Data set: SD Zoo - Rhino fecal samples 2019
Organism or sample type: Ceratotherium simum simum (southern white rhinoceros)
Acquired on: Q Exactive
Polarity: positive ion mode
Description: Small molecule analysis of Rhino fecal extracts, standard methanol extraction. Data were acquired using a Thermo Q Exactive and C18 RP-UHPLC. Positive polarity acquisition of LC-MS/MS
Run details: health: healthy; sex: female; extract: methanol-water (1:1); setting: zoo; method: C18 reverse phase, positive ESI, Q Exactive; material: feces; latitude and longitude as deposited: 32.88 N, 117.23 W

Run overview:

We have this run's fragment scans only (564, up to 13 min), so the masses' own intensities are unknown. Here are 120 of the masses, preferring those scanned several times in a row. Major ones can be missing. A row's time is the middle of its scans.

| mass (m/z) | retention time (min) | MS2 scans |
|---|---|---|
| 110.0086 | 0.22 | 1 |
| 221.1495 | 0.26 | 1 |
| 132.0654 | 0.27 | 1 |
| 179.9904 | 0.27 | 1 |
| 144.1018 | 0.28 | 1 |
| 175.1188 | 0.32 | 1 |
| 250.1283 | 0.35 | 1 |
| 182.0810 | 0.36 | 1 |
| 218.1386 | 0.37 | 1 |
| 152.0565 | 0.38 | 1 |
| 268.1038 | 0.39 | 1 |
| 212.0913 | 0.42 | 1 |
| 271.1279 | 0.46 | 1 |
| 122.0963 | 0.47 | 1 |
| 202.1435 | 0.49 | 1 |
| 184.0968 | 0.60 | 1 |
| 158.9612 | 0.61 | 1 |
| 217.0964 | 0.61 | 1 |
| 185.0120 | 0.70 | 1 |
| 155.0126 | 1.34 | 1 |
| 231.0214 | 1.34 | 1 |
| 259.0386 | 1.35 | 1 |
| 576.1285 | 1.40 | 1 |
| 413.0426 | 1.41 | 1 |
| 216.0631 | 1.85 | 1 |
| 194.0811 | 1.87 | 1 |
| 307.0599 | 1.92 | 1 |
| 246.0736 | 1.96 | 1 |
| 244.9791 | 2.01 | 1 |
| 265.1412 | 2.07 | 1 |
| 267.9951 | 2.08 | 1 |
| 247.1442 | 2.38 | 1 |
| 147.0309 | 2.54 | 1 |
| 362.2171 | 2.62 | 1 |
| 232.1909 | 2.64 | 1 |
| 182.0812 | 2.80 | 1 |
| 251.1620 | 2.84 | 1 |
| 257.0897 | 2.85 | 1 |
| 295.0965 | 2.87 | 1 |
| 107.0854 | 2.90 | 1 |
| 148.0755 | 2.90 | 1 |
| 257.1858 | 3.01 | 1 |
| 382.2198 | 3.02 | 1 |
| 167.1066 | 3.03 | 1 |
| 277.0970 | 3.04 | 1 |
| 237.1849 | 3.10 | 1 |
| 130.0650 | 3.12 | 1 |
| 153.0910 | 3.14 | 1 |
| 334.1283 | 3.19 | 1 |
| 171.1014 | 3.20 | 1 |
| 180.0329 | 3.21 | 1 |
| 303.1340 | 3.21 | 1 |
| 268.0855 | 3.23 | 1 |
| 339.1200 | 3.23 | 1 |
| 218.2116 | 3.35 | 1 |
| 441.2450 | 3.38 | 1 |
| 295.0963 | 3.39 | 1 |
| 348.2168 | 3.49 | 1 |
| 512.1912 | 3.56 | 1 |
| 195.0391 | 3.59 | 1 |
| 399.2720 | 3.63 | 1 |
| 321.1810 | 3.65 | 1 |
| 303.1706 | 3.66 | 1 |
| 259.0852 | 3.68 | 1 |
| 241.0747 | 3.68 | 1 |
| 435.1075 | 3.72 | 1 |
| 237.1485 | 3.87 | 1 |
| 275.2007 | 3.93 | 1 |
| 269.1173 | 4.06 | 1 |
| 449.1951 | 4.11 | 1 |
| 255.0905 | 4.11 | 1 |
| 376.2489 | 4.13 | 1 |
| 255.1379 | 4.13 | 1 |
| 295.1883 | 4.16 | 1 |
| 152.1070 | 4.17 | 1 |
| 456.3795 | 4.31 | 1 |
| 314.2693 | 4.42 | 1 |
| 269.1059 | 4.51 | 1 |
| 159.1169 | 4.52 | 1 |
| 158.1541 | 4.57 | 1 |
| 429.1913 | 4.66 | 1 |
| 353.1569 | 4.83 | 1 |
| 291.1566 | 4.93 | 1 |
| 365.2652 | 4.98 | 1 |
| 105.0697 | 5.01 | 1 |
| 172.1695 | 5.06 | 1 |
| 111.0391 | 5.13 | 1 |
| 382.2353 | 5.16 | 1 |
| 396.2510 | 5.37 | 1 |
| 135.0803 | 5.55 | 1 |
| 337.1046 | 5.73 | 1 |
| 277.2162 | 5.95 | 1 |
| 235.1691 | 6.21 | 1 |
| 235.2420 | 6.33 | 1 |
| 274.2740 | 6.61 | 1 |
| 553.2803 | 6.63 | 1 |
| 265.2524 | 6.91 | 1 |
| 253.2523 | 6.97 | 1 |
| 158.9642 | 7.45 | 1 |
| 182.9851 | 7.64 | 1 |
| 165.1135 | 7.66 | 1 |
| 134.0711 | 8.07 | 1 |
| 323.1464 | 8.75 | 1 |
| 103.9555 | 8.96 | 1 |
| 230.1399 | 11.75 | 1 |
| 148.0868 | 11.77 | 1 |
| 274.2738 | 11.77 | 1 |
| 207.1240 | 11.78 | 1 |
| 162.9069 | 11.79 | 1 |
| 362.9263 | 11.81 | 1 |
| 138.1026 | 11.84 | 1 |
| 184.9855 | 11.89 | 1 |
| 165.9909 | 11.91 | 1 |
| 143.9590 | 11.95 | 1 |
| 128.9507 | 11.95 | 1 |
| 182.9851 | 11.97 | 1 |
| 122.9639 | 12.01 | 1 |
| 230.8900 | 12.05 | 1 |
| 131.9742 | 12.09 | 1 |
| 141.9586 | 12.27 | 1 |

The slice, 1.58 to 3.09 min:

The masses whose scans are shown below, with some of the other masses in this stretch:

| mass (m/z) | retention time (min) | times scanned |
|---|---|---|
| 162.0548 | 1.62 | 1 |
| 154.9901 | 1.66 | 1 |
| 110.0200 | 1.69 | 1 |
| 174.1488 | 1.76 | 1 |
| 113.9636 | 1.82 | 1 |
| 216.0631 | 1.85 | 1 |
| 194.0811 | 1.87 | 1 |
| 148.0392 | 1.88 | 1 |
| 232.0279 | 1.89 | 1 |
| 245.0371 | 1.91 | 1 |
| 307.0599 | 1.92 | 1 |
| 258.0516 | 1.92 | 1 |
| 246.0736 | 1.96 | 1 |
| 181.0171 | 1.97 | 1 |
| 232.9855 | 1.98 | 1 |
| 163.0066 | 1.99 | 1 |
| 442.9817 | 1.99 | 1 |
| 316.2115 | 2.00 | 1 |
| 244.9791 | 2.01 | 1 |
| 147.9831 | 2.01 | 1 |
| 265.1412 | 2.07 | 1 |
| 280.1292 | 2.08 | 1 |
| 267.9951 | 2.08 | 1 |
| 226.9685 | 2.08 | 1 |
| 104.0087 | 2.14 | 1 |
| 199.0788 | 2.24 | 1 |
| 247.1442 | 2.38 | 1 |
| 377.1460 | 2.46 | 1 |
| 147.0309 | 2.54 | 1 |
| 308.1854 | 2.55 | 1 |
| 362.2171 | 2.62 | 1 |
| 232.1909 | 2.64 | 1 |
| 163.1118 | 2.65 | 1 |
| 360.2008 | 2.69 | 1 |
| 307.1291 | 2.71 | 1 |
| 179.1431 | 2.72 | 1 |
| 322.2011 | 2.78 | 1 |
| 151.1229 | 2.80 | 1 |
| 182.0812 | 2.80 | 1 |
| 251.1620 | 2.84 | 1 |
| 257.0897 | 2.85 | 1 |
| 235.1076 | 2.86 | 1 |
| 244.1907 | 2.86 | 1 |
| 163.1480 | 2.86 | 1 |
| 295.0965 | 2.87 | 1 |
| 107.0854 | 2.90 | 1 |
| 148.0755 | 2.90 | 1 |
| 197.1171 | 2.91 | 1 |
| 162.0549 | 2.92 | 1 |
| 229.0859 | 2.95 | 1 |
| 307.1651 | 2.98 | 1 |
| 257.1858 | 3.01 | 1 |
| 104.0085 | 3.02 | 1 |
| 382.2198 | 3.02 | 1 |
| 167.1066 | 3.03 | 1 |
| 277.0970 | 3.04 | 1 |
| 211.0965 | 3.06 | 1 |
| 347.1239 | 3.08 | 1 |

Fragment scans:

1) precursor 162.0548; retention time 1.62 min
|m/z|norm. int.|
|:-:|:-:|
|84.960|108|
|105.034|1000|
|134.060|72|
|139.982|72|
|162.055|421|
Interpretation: The ion is C9H8NO2+.
Peak assignments: 162.055 C9H8NO2+ (precursor); 134.060 C8H8NO+ loss of CO; 105.034 C7H5O+ loss of C2H3NO

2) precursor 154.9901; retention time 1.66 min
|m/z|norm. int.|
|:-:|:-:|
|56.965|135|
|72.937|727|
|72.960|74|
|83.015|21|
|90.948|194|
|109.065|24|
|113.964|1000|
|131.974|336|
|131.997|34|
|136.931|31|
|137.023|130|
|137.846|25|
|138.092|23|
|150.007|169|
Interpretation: Reads as inorganic or metal-containing ion.

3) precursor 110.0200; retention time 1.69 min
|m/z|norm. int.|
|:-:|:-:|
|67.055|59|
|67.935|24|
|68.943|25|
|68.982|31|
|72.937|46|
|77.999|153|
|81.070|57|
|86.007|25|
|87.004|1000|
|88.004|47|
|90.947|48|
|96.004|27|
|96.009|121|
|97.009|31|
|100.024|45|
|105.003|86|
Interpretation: Reads as inorganic or metal-containing ion. A better scan would help confirm this.

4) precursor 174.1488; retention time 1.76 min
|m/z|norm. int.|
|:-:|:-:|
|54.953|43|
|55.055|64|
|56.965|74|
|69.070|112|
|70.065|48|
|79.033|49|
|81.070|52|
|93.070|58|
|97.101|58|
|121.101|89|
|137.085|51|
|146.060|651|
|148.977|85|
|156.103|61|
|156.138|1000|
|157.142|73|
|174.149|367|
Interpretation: [M+H]+ of C9H19NO2; best candidate, uncertain: 9-aminononanoic acid, NCCCCCCCCC(=O)O.
Structure candidates for C9H19NO2 [M+H]+, most likely first: 9-aminononanoic acid, NCCCCCCCCC(=O)O 64%; not listed 36%
Peak assignments: 174.149 C9H20NO2+ (precursor); 156.138 C9H18NO+ loss of H2O; 121.101 C9H13+ loss of 2 H2O + NH3; 97.101 C7H13+ loss of C2H7NO2; 93.070 C7H9+; 81.070 C6H9+; 70.065 C4H8N+; 69.070 C5H9+; 55.055 C4H7+

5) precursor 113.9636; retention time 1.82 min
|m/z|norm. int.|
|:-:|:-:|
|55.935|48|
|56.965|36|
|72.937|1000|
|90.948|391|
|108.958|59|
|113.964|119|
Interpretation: Reads as inorganic or metal-containing ion.

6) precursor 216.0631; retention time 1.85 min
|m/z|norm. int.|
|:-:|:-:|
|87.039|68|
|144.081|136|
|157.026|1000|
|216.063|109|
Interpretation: Tentative composition C10H11NNaO3+.
Peak assignments: 216.063 C10H11NNaO3+ (precursor); 157.026 C8H6NaO2+ loss of C2H5NO

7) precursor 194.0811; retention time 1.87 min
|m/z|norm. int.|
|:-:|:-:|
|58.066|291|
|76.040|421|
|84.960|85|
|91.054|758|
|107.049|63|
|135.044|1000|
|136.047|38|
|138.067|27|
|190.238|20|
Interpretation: Likely Phenylacetylglycine, O=C(O)CNC(=O)Cc1ccccc1 (C10H11NO3, [M+H]+). Class: Carboxylic acids and derivatives.
Structure candidates for C10H11NO3 [M+H]+, most likely first: Phenylacetylglycine, O=C(O)CNC(=O)Cc1ccccc1 90%; not listed 10%
Peak assignments: 135.044 C8H7O2+ loss of C2H5NO; 107.049 C7H7O+ loss of C3H5NO2; 91.054 C7H7+ benzyl/tropylium; 76.040 C2H6NO2+; 58.066 C3H8N+

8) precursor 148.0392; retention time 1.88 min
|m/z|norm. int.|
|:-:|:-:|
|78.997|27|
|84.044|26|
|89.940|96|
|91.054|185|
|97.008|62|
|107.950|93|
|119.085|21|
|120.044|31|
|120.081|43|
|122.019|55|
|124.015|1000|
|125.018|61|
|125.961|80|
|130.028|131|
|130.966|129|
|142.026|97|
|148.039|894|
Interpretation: The ion is C8H6NO2+. Much of the strong signal is not assigned to this ion.

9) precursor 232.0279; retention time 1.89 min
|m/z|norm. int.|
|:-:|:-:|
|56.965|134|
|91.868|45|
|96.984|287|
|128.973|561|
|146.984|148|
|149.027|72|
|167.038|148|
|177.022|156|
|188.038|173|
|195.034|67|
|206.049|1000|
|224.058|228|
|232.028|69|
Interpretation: Likely calcium adduct ion: CaC10H10NO3+.

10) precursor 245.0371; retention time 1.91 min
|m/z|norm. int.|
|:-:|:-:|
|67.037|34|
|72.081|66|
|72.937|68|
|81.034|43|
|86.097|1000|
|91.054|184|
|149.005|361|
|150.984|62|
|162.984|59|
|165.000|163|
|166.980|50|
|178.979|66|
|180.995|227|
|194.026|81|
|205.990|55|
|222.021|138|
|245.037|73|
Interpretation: Low-mass fragments fit 91.054 C7H7+. Commonly read as 91.054 (benzyl or tropylium), though other structures fit. Formula: undetermined. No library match.

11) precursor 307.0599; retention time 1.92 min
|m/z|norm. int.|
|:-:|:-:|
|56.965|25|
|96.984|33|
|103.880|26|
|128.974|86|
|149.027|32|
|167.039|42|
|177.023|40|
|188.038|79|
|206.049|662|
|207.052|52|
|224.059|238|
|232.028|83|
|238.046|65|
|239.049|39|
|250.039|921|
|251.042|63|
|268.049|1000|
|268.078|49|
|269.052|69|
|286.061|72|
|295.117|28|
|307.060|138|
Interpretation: Likely calcium adduct ion: CaC12H15N2O5+.

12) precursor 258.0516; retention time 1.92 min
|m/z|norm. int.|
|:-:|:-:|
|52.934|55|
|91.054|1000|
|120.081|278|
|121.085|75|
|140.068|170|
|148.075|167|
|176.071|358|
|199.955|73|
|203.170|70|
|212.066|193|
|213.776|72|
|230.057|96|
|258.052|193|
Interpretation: Low-mass fragments fit 148.075 C9H10NO+, 120.081 C8H10N+, 91.054 C7H7+. Commonly read as 120.081 (phenylalanine immonium), 91.054 (benzyl or tropylium), though other structures fit. Formula: undetermined. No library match.

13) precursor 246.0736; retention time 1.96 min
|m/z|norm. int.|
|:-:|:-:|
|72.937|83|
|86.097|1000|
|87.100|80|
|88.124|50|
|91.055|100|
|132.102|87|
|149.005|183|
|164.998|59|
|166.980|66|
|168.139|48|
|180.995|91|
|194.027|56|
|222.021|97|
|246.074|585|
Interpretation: Low-mass fragments fit 132.102 C6H14NO2+, 91.055 C7H7+, 86.097 C5H12N+. Commonly read as 86.097 (leucine or isoleucine immonium), though other structures fit. Tentative formulas, best first: C6H17NO7P+, score 0.09. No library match.

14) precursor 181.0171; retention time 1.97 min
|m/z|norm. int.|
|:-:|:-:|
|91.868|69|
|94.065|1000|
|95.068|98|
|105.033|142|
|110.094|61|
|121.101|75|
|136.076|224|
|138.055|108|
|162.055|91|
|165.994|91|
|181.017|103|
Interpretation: Low-mass fragments fit 105.033 C7H5O+. Formula: undetermined. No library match.

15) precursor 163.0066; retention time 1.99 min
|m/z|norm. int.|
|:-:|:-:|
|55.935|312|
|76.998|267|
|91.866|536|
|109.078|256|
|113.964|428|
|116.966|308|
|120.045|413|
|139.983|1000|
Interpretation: Reads as inorganic or metal-containing ion.

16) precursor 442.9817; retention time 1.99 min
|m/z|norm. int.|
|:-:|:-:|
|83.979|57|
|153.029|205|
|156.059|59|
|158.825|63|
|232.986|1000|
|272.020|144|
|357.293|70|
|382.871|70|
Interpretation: Tentative formulas, best first: C10H13N4O10P2S+, score 0.48. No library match.

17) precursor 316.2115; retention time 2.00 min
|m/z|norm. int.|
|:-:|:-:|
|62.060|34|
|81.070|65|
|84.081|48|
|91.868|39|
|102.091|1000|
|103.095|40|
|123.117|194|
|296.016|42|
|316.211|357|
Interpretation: Ion C16H30NO5+, likely [M+H]+ of C16H29NO5; structure open. Class: Fatty Acyls.
Structure candidates for C16H29NO5 [M+H]+, most likely first: COC(=O)CCC(=O)OCCN1C(C)(C)CC(O)CC1(C)C 11%; CC1(C)CC(OC(=O)CCCC(=O)O)CC(C)(C)N1CCO (in silico) 3%; COC(=O)CCC(=O)OC1CC(C)(C)N(CCO)C(C)(C)C1 (in silico) 3%; not listed 83%
Peak assignments: 316.211 C16H30NO5+ (precursor); 123.117 C9H15+; 102.091 C5H12NO+; 84.081 C5H10N+; 81.070 C6H9+

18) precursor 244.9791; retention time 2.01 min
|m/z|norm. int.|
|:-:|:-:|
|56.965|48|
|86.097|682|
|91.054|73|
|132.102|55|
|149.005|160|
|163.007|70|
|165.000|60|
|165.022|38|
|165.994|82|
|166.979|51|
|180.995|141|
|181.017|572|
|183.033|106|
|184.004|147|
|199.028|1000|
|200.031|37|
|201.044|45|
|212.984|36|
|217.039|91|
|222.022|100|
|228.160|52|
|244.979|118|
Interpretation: Formula: undetermined. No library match.

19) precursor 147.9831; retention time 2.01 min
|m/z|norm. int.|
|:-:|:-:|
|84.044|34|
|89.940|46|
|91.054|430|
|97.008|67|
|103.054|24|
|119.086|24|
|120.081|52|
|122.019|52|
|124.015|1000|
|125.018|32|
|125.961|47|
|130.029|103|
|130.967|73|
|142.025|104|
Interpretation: Formula: undetermined. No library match.

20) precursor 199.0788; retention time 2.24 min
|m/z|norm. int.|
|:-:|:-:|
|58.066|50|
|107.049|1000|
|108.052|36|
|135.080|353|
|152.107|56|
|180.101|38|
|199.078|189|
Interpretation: Ion C10H15O2S+, likely [M+H]+ of C10H14O2S; structure open.
Peak assignments: 199.078 C10H15O2S+ (precursor); 135.080 C9H11O+ loss of CH4OS; 107.049 C7H7O+ loss of C3H8OS

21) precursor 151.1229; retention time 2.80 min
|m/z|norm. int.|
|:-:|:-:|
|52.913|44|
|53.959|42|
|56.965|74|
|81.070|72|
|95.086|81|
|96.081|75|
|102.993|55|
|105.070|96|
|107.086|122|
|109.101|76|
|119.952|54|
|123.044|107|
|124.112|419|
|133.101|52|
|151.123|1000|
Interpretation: Ion C9H15N2+, likely [M+H]+ of C9H14N2; structure open.
Structure candidates for C9H14N2 [M+H]+, most likely first: N#CCN1C=CCCCCC1 (in silico) 7%; C=C(N=CN)C(=C)C(C)=CC 3%; not listed 90%
Peak assignments: 151.123 C9H15N2+ (precursor); 124.112 C8H14N+ loss of HCN; 109.101 C8H13+ loss of CH2N2; 107.086 C8H11+ loss of CH4N2; 105.070 C8H9+ loss of CH6N2; 96.081 C6H10N+ loss of C3H5N; 95.086 C7H11+ loss of C2H4N2; 81.070 C6H9+ loss of C3H6N2

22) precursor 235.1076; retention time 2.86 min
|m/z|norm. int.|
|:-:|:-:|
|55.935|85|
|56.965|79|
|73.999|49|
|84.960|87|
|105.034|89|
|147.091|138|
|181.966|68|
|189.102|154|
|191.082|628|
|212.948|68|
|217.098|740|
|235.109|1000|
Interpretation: Ion C12H15N2O3+, likely [M+H]+ of C12H14N2O3; structure open.
Structure candidates for C12H14N2O3 [M+H]+, most likely first: 4-(2-hydroxyethyl)-6,7-dimethyl-1H-quinoxaline-2,3-dione, Cc1cc2[nH]c(=O)c(=O)n(CCO)c2cc1C 23%; not listed 77%
Peak assignments: 235.109 C12H15N2O3+ (precursor); 217.098 C12H13N2O2+ loss of H2O; 191.082 C10H11N2O2+ loss of C2H4O; 189.102 C11H13N2O+ loss of CH2O2; 147.091 C9H11N2+ loss of C3H4O3; 105.034 C7H5O+

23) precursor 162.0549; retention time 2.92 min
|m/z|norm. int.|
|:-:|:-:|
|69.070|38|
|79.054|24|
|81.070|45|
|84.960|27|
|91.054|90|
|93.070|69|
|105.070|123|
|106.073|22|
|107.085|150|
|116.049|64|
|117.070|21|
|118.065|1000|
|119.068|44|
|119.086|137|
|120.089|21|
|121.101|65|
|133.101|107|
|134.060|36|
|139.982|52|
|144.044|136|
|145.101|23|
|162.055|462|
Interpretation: Ion C9H8NO2+, likely [M+H]+ of C9H7NO2; structure open.
Structure candidates for C9H7NO2 [M+H]+, most likely first: Indole-3-carboxylic acid, O=C(O)c1c[nH]c2ccccc12 15%; not listed 85%
Peak assignments: 162.055 C9H8NO2+ (precursor); 144.044 C9H6NO+ loss of H2O; 118.065 C8H8N+ loss of CO2; 116.049 C8H6N+ loss of CH2O2; 91.054 C7H7+ loss of C2HNO2

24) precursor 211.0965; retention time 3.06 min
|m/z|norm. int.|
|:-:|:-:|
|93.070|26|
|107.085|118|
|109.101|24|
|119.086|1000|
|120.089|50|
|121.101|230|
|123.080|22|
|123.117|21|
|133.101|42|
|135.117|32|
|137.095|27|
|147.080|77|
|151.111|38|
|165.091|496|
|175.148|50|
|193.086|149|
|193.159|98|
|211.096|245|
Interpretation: Ion C11H15O4+, likely [M+H]+ of C11H14O4; structure open.
Peak assignments: 211.096 C11H15O4+ (precursor); 193.086 C11H13O3+ loss of H2O; 165.091 C10H13O2+ loss of CH2O2; 147.080 C10H11O+ loss of CH2O2 + H2O; 133.101 C10H13+ loss of CH2O4; 121.101 C9H13+ loss of C2H2O4; 119.086 C9H11+ loss of C2H4O4; 107.085 C8H11+

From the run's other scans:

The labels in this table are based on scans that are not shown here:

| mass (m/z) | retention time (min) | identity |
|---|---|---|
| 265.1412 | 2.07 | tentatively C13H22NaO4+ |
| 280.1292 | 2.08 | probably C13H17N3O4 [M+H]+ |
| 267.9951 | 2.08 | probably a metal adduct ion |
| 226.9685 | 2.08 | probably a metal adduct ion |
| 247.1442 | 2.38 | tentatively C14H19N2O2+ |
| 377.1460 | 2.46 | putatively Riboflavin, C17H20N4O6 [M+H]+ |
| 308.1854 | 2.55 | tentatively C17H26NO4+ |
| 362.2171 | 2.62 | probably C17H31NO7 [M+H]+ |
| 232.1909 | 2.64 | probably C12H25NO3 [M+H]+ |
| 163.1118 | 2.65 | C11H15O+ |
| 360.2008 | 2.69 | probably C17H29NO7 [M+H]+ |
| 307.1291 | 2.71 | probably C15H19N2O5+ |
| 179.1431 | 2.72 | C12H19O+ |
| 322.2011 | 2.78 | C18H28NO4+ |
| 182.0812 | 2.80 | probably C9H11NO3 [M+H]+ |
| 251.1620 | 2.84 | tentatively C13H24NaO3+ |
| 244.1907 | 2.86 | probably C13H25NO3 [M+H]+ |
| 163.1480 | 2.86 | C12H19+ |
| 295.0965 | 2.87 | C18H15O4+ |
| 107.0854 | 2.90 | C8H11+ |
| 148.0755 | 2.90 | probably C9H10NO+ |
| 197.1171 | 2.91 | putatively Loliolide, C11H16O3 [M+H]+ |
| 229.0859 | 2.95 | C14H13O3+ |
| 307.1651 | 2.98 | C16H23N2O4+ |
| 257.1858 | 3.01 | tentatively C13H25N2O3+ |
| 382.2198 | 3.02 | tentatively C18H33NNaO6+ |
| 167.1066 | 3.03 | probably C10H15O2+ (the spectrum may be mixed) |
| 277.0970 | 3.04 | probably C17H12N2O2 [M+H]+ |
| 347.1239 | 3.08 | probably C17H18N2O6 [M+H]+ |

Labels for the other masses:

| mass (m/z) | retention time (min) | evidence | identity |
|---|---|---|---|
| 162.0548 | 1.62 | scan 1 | C9H8NO2+ |
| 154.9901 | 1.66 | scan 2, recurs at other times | probably an inorganic or metal-containing ion (perhaps background, or a peak's tail) |
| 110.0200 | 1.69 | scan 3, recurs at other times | probably an inorganic or metal-containing ion (perhaps background, or a peak's tail) |
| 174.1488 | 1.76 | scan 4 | tentatively 9-aminononanoic acid, C9H19NO2 [M+H]+ |
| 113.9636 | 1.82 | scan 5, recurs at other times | probably an inorganic or metal-containing ion (perhaps background, or a peak's tail) |
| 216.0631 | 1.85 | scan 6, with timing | probably [M+Na]+ of the molecule that gives 194.0811 (likely Phenylacetylglycine) |
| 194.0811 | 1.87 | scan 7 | likely Phenylacetylglycine, C10H11NO3 [M+H]+ |
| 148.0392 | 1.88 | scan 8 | probably C8H6NO2+ (the spectrum may be mixed) |
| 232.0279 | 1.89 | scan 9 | probably a calcium adduct ion |
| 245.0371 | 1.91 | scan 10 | unlabelled |
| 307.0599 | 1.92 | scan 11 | probably a calcium adduct ion |
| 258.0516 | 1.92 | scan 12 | unlabelled |
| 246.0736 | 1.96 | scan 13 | unlabelled |
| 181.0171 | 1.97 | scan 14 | unlabelled |
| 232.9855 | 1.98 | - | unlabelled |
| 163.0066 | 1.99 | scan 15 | probably an inorganic or metal-containing ion |
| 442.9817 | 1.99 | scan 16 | unlabelled |
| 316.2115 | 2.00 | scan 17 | probably C16H29NO5 [M+H]+ |
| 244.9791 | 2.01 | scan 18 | unlabelled |
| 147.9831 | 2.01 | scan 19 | unlabelled |
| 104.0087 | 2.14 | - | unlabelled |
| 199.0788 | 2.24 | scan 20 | probably C10H14O2S [M+H]+ |
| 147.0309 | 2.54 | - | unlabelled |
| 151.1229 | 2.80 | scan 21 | probably C9H14N2 [M+H]+ |
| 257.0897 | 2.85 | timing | probably [M+Na]+ of the molecule that gives 235.1076 (C12H14N2O3) |
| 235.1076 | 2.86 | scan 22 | probably C12H14N2O3 [M+H]+ |
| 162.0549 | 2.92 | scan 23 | probably C9H7NO2 [M+H]+ |
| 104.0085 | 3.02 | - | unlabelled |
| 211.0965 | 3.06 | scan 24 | probably C11H14O4 [M+H]+ |

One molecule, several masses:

- At 1.87 min, 2 masses probably come from one molecule, likely Phenylacetylglycine (C10H11NO3): 194.0811 [M+H]+ and 216.0631 [M+Na]+.
- At 2.86 min, 2 masses probably come from one molecule, C12H14N2O3: 235.1076 [M+H]+ and 257.0897 [M+Na]+.